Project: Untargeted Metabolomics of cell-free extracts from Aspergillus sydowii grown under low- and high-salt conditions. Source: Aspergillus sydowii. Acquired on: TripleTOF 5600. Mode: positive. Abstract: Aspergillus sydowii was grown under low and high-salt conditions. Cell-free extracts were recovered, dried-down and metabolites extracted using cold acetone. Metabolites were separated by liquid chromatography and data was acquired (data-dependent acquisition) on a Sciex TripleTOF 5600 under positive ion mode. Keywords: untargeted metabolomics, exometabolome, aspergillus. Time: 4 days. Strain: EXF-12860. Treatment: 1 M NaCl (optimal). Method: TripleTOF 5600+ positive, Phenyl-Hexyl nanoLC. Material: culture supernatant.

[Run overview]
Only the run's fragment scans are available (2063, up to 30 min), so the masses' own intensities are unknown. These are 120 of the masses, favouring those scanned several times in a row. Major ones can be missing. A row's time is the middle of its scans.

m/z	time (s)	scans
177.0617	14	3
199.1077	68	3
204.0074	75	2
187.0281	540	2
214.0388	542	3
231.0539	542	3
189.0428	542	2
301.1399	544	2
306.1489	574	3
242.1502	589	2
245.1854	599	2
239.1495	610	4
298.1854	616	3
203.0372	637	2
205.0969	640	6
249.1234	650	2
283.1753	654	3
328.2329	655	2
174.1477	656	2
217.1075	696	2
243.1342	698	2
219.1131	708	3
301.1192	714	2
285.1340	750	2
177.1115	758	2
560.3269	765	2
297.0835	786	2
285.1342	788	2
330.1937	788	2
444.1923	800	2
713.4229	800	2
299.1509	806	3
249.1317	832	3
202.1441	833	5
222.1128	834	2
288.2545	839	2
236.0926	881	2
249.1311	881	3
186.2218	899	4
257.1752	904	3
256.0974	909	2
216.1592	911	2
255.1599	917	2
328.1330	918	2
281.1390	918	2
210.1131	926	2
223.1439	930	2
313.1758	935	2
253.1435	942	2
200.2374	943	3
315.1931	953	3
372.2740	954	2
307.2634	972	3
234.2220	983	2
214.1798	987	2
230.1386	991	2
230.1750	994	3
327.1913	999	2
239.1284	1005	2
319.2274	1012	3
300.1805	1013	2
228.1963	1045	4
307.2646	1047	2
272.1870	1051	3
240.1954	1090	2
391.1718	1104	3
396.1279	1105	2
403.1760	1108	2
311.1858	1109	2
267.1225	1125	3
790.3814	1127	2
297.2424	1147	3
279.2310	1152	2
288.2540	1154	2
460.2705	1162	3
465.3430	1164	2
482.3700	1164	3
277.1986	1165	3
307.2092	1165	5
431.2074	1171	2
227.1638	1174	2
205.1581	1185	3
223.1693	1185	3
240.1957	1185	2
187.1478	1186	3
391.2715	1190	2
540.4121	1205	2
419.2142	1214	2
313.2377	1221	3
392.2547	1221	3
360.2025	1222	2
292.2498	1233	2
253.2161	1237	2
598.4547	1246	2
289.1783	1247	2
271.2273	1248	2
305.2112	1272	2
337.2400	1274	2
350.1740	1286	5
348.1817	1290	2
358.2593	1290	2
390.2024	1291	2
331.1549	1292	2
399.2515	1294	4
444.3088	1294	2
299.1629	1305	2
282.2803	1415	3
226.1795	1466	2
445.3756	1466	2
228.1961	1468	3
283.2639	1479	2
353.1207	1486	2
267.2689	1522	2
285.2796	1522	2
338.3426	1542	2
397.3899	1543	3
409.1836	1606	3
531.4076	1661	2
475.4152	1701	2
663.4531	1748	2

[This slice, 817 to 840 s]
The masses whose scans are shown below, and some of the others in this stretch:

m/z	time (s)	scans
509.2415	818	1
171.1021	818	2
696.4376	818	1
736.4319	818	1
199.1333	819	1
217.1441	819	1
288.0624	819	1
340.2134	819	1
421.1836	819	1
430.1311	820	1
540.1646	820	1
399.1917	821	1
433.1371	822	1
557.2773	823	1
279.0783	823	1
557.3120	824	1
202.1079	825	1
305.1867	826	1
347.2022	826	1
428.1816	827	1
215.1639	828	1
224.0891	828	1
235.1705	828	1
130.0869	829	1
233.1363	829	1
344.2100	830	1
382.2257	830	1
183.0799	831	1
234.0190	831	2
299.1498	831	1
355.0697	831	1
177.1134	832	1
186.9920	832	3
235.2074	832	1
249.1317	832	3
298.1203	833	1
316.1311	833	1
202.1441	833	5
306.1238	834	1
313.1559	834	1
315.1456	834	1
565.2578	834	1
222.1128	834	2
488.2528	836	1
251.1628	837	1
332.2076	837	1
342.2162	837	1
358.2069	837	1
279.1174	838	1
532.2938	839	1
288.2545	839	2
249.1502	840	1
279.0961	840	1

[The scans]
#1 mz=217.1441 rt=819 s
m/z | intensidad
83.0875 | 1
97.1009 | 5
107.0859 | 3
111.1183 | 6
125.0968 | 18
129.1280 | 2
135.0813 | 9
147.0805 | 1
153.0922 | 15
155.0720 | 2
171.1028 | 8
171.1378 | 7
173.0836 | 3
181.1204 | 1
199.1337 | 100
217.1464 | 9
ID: Tentatively azelaic acid monoethyl ester, CCOC(=O)CCCCCCCC(=O)O (C11H20O4, [M+H]+). Confidence 0.66.
Ranked candidates for C11H20O4 [M+H]+:
  azelaic acid monoethyl ester, CCOC(=O)CCCCCCCC(=O)O 66%
  something else 34%
Assigned peaks:
  217.1464 = C11H21O4+ (precursor)
  199.1337 = C11H19O3+
  171.1378 = C10H19O2+
  171.1028 = C9H15O3+
  153.0922 = C9H13O2+
  135.0813 = C9H11O+
  125.0968 = C8H13O+
  111.1183 = C8H15+
  97.1009 = C7H13+

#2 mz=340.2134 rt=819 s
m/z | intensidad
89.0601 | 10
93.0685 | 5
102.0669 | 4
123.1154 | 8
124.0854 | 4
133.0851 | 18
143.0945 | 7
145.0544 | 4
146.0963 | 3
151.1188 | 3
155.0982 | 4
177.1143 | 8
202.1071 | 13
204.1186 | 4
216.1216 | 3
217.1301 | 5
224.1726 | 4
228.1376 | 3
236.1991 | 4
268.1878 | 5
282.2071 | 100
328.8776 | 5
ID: Fragments with one fitting formula: 89.0601 C4H9O2+. Formula candidates: C18H30NO5+, score 0.41. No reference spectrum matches.

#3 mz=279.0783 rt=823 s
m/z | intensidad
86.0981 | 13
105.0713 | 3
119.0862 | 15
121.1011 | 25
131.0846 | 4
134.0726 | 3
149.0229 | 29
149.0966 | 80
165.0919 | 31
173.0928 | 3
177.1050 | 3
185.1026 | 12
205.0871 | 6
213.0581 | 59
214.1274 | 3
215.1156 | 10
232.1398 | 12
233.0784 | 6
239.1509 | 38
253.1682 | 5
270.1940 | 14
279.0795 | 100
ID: Fragments with one fitting formula: 121.1011 C9H13+, 119.0862 C9H11+. No formula scored well. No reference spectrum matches.

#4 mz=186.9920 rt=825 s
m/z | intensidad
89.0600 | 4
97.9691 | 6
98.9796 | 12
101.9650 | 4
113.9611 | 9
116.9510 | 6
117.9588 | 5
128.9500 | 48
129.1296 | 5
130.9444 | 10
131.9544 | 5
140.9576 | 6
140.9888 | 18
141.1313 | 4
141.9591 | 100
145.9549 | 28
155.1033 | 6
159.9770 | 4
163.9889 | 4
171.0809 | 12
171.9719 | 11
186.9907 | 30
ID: Likely inorganic or metal-containing ion. Confidence 0.80.

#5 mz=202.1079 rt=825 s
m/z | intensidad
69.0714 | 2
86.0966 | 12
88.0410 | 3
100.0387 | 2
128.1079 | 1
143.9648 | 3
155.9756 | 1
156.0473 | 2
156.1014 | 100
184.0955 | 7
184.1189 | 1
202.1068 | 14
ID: Composition C9H16NO4+; not identified further. Confidence 0.92.
Assigned peaks:
  202.1068 = C9H16NO4+ (precursor)
  156.1014 = C8H14NO2+
  86.0966 = C5H12N+

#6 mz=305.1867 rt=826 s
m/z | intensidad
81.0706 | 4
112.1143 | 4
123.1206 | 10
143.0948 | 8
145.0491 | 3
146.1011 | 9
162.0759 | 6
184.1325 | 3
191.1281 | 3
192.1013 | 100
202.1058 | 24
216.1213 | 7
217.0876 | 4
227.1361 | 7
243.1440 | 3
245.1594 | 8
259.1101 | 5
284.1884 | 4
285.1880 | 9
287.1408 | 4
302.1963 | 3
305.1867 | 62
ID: Tentative composition C17H25N2O3+. Confidence 0.59.
Assigned peaks:
  305.1867 = C17H25N2O3+ (precursor)
  192.1013 = C11H14NO2+
  81.0706 = C6H9+

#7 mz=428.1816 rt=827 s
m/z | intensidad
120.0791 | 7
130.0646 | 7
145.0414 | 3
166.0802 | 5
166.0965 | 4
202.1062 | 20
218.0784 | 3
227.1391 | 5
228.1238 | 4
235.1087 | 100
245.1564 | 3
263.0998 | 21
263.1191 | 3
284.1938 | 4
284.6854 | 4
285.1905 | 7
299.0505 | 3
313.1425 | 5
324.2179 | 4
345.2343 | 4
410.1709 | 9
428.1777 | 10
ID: [M+H]+ of C22H25N3O6; a weak lead is Asp-Phe-Phe, NC(CC(=O)O)C(=O)NC(Cc1ccccc1)C(=O)NC(Cc1ccccc1)C(=O)O or something close to it. This scan alone may not settle the call. Confidence 0.59.
Assigned peaks:
  428.1777 = C22H26N3O6+ (precursor)
  410.1709 = C22H24N3O5+
  235.1087 = C12H15N2O3+
  228.1238 = C11H18NO4+
  227.1391 = C11H19N2O3+
  202.1062 = C9H16NO4+
  130.0646 = C9H8N+

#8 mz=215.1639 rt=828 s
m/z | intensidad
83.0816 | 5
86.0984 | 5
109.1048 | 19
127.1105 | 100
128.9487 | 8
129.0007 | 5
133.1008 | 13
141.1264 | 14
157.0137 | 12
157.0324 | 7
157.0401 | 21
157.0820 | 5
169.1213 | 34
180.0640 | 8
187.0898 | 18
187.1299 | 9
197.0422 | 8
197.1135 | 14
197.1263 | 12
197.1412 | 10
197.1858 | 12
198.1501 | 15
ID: C12H23O3+; most likely C12H22O3 as [M+H]+. No structure assigned.

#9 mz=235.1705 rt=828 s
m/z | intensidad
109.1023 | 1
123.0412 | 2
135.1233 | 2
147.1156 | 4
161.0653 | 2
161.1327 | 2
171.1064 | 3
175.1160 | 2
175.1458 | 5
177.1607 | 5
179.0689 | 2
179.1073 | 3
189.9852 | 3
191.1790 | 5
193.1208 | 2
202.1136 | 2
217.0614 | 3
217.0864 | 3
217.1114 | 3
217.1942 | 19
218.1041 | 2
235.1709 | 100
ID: Tentative composition C15H23O2+.

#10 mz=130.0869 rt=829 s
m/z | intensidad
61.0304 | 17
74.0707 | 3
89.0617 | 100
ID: Tentative composition C6H12NO2+. Much of the strong signal is not assigned to this ion.

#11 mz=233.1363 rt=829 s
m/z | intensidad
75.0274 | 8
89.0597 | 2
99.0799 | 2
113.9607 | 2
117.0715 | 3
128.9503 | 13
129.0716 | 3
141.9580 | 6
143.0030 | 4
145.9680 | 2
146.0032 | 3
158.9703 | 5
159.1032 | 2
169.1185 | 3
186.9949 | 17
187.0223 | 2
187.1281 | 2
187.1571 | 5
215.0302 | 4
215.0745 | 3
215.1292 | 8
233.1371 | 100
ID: Tentative composition C11H21O5+. This scan alone may not settle the call.

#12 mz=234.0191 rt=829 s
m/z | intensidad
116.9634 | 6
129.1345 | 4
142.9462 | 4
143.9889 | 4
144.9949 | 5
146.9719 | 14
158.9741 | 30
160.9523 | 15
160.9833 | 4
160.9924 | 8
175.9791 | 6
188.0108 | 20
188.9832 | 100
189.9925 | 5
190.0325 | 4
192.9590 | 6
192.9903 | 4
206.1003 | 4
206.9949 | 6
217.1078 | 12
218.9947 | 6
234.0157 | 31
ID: Likely inorganic or metal-containing ion. Confidence 0.80.

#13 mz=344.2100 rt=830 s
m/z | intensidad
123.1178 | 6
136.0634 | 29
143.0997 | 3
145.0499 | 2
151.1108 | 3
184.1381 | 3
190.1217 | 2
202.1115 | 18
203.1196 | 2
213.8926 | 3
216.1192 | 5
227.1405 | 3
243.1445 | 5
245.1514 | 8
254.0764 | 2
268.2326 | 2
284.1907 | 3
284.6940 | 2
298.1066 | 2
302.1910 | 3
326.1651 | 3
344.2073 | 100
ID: Precursor loses C2H4O2 to 284.1907. Fragments with one fitting formula: 123.1178 C9H15+. No formula scored well. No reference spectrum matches.

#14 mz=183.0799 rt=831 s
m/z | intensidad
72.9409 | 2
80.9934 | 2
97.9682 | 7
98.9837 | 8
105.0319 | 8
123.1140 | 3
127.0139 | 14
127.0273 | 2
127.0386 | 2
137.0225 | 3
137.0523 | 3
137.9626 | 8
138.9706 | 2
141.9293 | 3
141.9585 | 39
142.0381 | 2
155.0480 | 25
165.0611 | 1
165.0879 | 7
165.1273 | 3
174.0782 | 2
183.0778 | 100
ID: Tentative composition C6H16O4P+. This spectrum alone may not be enough to confirm it.

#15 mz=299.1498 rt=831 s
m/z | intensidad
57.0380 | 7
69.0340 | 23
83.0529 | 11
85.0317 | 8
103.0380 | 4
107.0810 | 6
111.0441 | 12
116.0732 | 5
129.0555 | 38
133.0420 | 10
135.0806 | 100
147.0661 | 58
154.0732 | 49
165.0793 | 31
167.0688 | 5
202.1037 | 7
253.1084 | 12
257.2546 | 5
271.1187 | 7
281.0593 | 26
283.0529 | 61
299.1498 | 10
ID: Precursor loses C2H6O to 253.1084. Fragments with one fitting formula: 107.0810 C3H11N2O2+. No formula scored well. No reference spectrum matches.

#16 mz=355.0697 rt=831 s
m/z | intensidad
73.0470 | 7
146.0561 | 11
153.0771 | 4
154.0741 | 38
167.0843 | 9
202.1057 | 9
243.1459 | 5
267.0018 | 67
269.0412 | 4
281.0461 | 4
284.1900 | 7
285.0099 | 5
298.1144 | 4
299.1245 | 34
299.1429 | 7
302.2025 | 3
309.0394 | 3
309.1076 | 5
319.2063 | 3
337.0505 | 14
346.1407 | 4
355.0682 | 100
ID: Likely siloxane background ion. This scan alone may not settle the call. Confidence 0.93.

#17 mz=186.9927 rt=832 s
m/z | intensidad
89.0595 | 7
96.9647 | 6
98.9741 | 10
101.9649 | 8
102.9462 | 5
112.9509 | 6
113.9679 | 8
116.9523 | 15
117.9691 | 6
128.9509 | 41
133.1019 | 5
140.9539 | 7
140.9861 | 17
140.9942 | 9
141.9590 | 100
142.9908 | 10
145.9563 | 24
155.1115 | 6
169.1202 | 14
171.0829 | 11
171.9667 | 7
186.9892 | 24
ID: Likely inorganic or metal-containing ion. Confidence 0.80.

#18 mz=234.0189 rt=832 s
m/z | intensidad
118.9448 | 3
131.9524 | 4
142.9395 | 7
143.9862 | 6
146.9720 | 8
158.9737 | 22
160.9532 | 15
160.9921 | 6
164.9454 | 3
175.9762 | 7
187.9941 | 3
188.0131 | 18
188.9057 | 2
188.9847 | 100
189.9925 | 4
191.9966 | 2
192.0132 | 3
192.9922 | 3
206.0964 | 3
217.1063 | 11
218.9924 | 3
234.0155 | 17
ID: Likely inorganic or metal-containing ion. Confidence 0.80.

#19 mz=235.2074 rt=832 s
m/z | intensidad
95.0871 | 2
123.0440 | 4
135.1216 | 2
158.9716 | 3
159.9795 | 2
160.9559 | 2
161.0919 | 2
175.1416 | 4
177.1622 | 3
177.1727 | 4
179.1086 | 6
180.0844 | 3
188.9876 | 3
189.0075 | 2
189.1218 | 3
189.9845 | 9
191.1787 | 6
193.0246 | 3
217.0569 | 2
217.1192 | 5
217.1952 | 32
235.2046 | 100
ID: Tentative composition C16H27O+. This scan alone may not settle the call. Confidence 0.89.
Ranked candidates for C16H26O [M+H]+:
  CCCC1OC2CCCCC2C2=CCCCC21 12%
  CC(C)C1OC2CCCCC2C2=CCCCC21 7%
  4-(2,2,4,6,6-pentamethylcyclohex-3-en-1-yl)pent-3-en-2-one, CC(=O)C=C(C)C1C(C)(C)C=C(C)CC1(C)C 6%
  something else 75%
Assigned peaks:
  235.2046 = C16H27O+ (precursor)
  217.1952 = C16H25+
  191.1787 = C14H23+

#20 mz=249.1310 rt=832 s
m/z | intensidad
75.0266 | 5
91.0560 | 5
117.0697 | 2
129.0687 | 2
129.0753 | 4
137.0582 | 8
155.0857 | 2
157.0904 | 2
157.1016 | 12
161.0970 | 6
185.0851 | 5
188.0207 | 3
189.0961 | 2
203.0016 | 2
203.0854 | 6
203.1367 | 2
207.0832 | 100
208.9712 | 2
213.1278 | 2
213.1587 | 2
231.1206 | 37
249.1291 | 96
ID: Tentative composition C15H21OS+. Confidence 0.83.
Assigned peaks:
  249.1291 = C15H21OS+ (precursor)
  231.1206 = C15H19S+
  207.0832 = C12H15OS+
  161.0970 = C11H13O+
  157.1016 = C12H13+
  75.0266 = C3H7S+

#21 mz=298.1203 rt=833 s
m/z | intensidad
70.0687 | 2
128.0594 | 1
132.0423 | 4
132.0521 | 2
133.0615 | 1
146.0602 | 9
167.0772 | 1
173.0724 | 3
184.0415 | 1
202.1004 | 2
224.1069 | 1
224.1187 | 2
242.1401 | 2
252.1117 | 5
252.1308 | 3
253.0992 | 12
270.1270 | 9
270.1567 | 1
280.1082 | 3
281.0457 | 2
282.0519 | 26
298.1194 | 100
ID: Composition C16H16N3O3+; not identified further.

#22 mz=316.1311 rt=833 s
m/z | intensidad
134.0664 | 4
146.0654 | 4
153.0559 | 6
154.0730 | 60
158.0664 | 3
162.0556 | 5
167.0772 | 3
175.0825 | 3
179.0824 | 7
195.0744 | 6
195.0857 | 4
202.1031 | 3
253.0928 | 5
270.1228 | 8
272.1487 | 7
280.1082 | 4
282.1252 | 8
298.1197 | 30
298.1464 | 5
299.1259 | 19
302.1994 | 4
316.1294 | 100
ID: C16H18N3O4+; most likely C16H17N3O4 as [M+H]+. No structure assigned. Confidence 0.94.
Ranked candidates for C16H17N3O4 [M+H]+:
  Asperochramide D, O=C1NC(CC2(O)C(=O)Nc3ccccc32)C(=O)N2CCCC12 11%
  something else 89%
Assigned peaks:
  316.1294 = C16H18N3O4+ (precursor)
  298.1197 = C16H16N3O3+
  280.1082 = C16H14N3O2+
  270.1228 = C15H16N3O2+
  179.0824 = C9H11N2O2+
  162.0556 = C9H8NO2+
  153.0559 = C8H9O3+

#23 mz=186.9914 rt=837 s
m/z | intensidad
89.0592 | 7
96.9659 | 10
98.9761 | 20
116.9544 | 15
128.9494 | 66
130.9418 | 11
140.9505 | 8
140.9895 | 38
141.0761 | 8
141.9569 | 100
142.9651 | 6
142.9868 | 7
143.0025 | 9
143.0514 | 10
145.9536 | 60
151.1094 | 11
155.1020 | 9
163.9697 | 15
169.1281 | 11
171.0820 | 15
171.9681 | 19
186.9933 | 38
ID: Likely inorganic or metal-containing ion. Confidence 0.80.

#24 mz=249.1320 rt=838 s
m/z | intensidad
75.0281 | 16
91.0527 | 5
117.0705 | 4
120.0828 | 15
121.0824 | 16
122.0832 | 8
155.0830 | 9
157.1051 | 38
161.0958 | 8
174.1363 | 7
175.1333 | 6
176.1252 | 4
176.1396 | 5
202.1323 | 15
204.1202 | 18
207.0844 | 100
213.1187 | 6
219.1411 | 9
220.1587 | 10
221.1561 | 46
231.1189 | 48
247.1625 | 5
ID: Tentative composition C15H21OS+. This scan alone may not settle the call. Confidence 0.80.
Assigned peaks:
  231.1189 = C15H19S+
  207.0844 = C12H15OS+
  161.0958 = C11H13O+
  157.1051 = C9H17S+
  117.0705 = C9H9+

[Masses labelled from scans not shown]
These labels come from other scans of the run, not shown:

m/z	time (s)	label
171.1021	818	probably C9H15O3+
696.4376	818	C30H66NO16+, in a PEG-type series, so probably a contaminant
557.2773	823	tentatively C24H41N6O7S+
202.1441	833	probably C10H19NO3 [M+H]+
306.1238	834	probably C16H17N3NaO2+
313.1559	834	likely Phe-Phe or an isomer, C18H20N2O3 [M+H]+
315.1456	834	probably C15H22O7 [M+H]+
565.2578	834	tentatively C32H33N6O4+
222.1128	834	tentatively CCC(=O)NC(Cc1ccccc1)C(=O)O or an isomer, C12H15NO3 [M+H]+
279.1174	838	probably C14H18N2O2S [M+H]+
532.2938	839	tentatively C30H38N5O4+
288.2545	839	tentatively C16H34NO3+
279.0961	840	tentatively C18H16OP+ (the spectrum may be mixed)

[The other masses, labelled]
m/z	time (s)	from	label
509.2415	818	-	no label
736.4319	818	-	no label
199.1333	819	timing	probably [M+H-H2O]+ of the molecule that gives 217.1441 (tentatively azelaic acid monoethyl ester)
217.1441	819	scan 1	tentatively azelaic acid monoethyl ester, C11H20O4 [M+H]+
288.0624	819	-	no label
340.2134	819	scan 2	no label
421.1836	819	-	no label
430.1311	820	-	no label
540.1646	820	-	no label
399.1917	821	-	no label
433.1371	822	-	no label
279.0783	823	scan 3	no label
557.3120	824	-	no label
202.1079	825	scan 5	C9H16NO4+
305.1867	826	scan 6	tentatively C17H25N2O3+
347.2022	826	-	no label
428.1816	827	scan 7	tentatively Asp-Phe-Phe or an isomer, C22H25N3O6 [M+H]+
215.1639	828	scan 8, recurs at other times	probably C12H22O3 [M+H]+ (perhaps background, or a peak's tail)
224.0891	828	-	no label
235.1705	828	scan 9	tentatively C15H23O2+
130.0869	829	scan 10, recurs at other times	tentatively C6H12NO2+ (the spectrum may be mixed) (perhaps background, or a peak's tail)
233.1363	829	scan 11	tentatively C11H21O5+
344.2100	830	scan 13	no label
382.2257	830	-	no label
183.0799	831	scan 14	tentatively C6H16O4P+
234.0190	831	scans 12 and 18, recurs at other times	probably an inorganic or metal-containing ion (perhaps background, or a peak's tail)
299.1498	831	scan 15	no label
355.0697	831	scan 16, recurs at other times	probably a siloxane background ion (perhaps background, or a peak's tail)
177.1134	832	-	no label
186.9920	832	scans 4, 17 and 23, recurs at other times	probably an inorganic or metal-containing ion (perhaps background, or a peak's tail)
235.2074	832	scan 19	tentatively C16H27O+
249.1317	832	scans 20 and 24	tentatively C15H21OS+
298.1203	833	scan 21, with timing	probably [M+H-H2O]+ of the molecule that gives 316.1311 (C16H17N3O4)
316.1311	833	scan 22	probably C16H17N3O4 [M+H]+
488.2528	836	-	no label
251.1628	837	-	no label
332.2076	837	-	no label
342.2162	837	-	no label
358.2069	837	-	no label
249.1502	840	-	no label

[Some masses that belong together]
- At 819 s, 2 masses probably come from one molecule, tentatively azelaic acid monoethyl ester (C11H20O4): 217.1441 [M+H]+ and 199.1333 [M+H-H2O]+.
- At 833 s, 2 masses probably come from one molecule, C16H17N3O4: 316.1311 [M+H]+ and 298.1203 [M+H-H2O]+.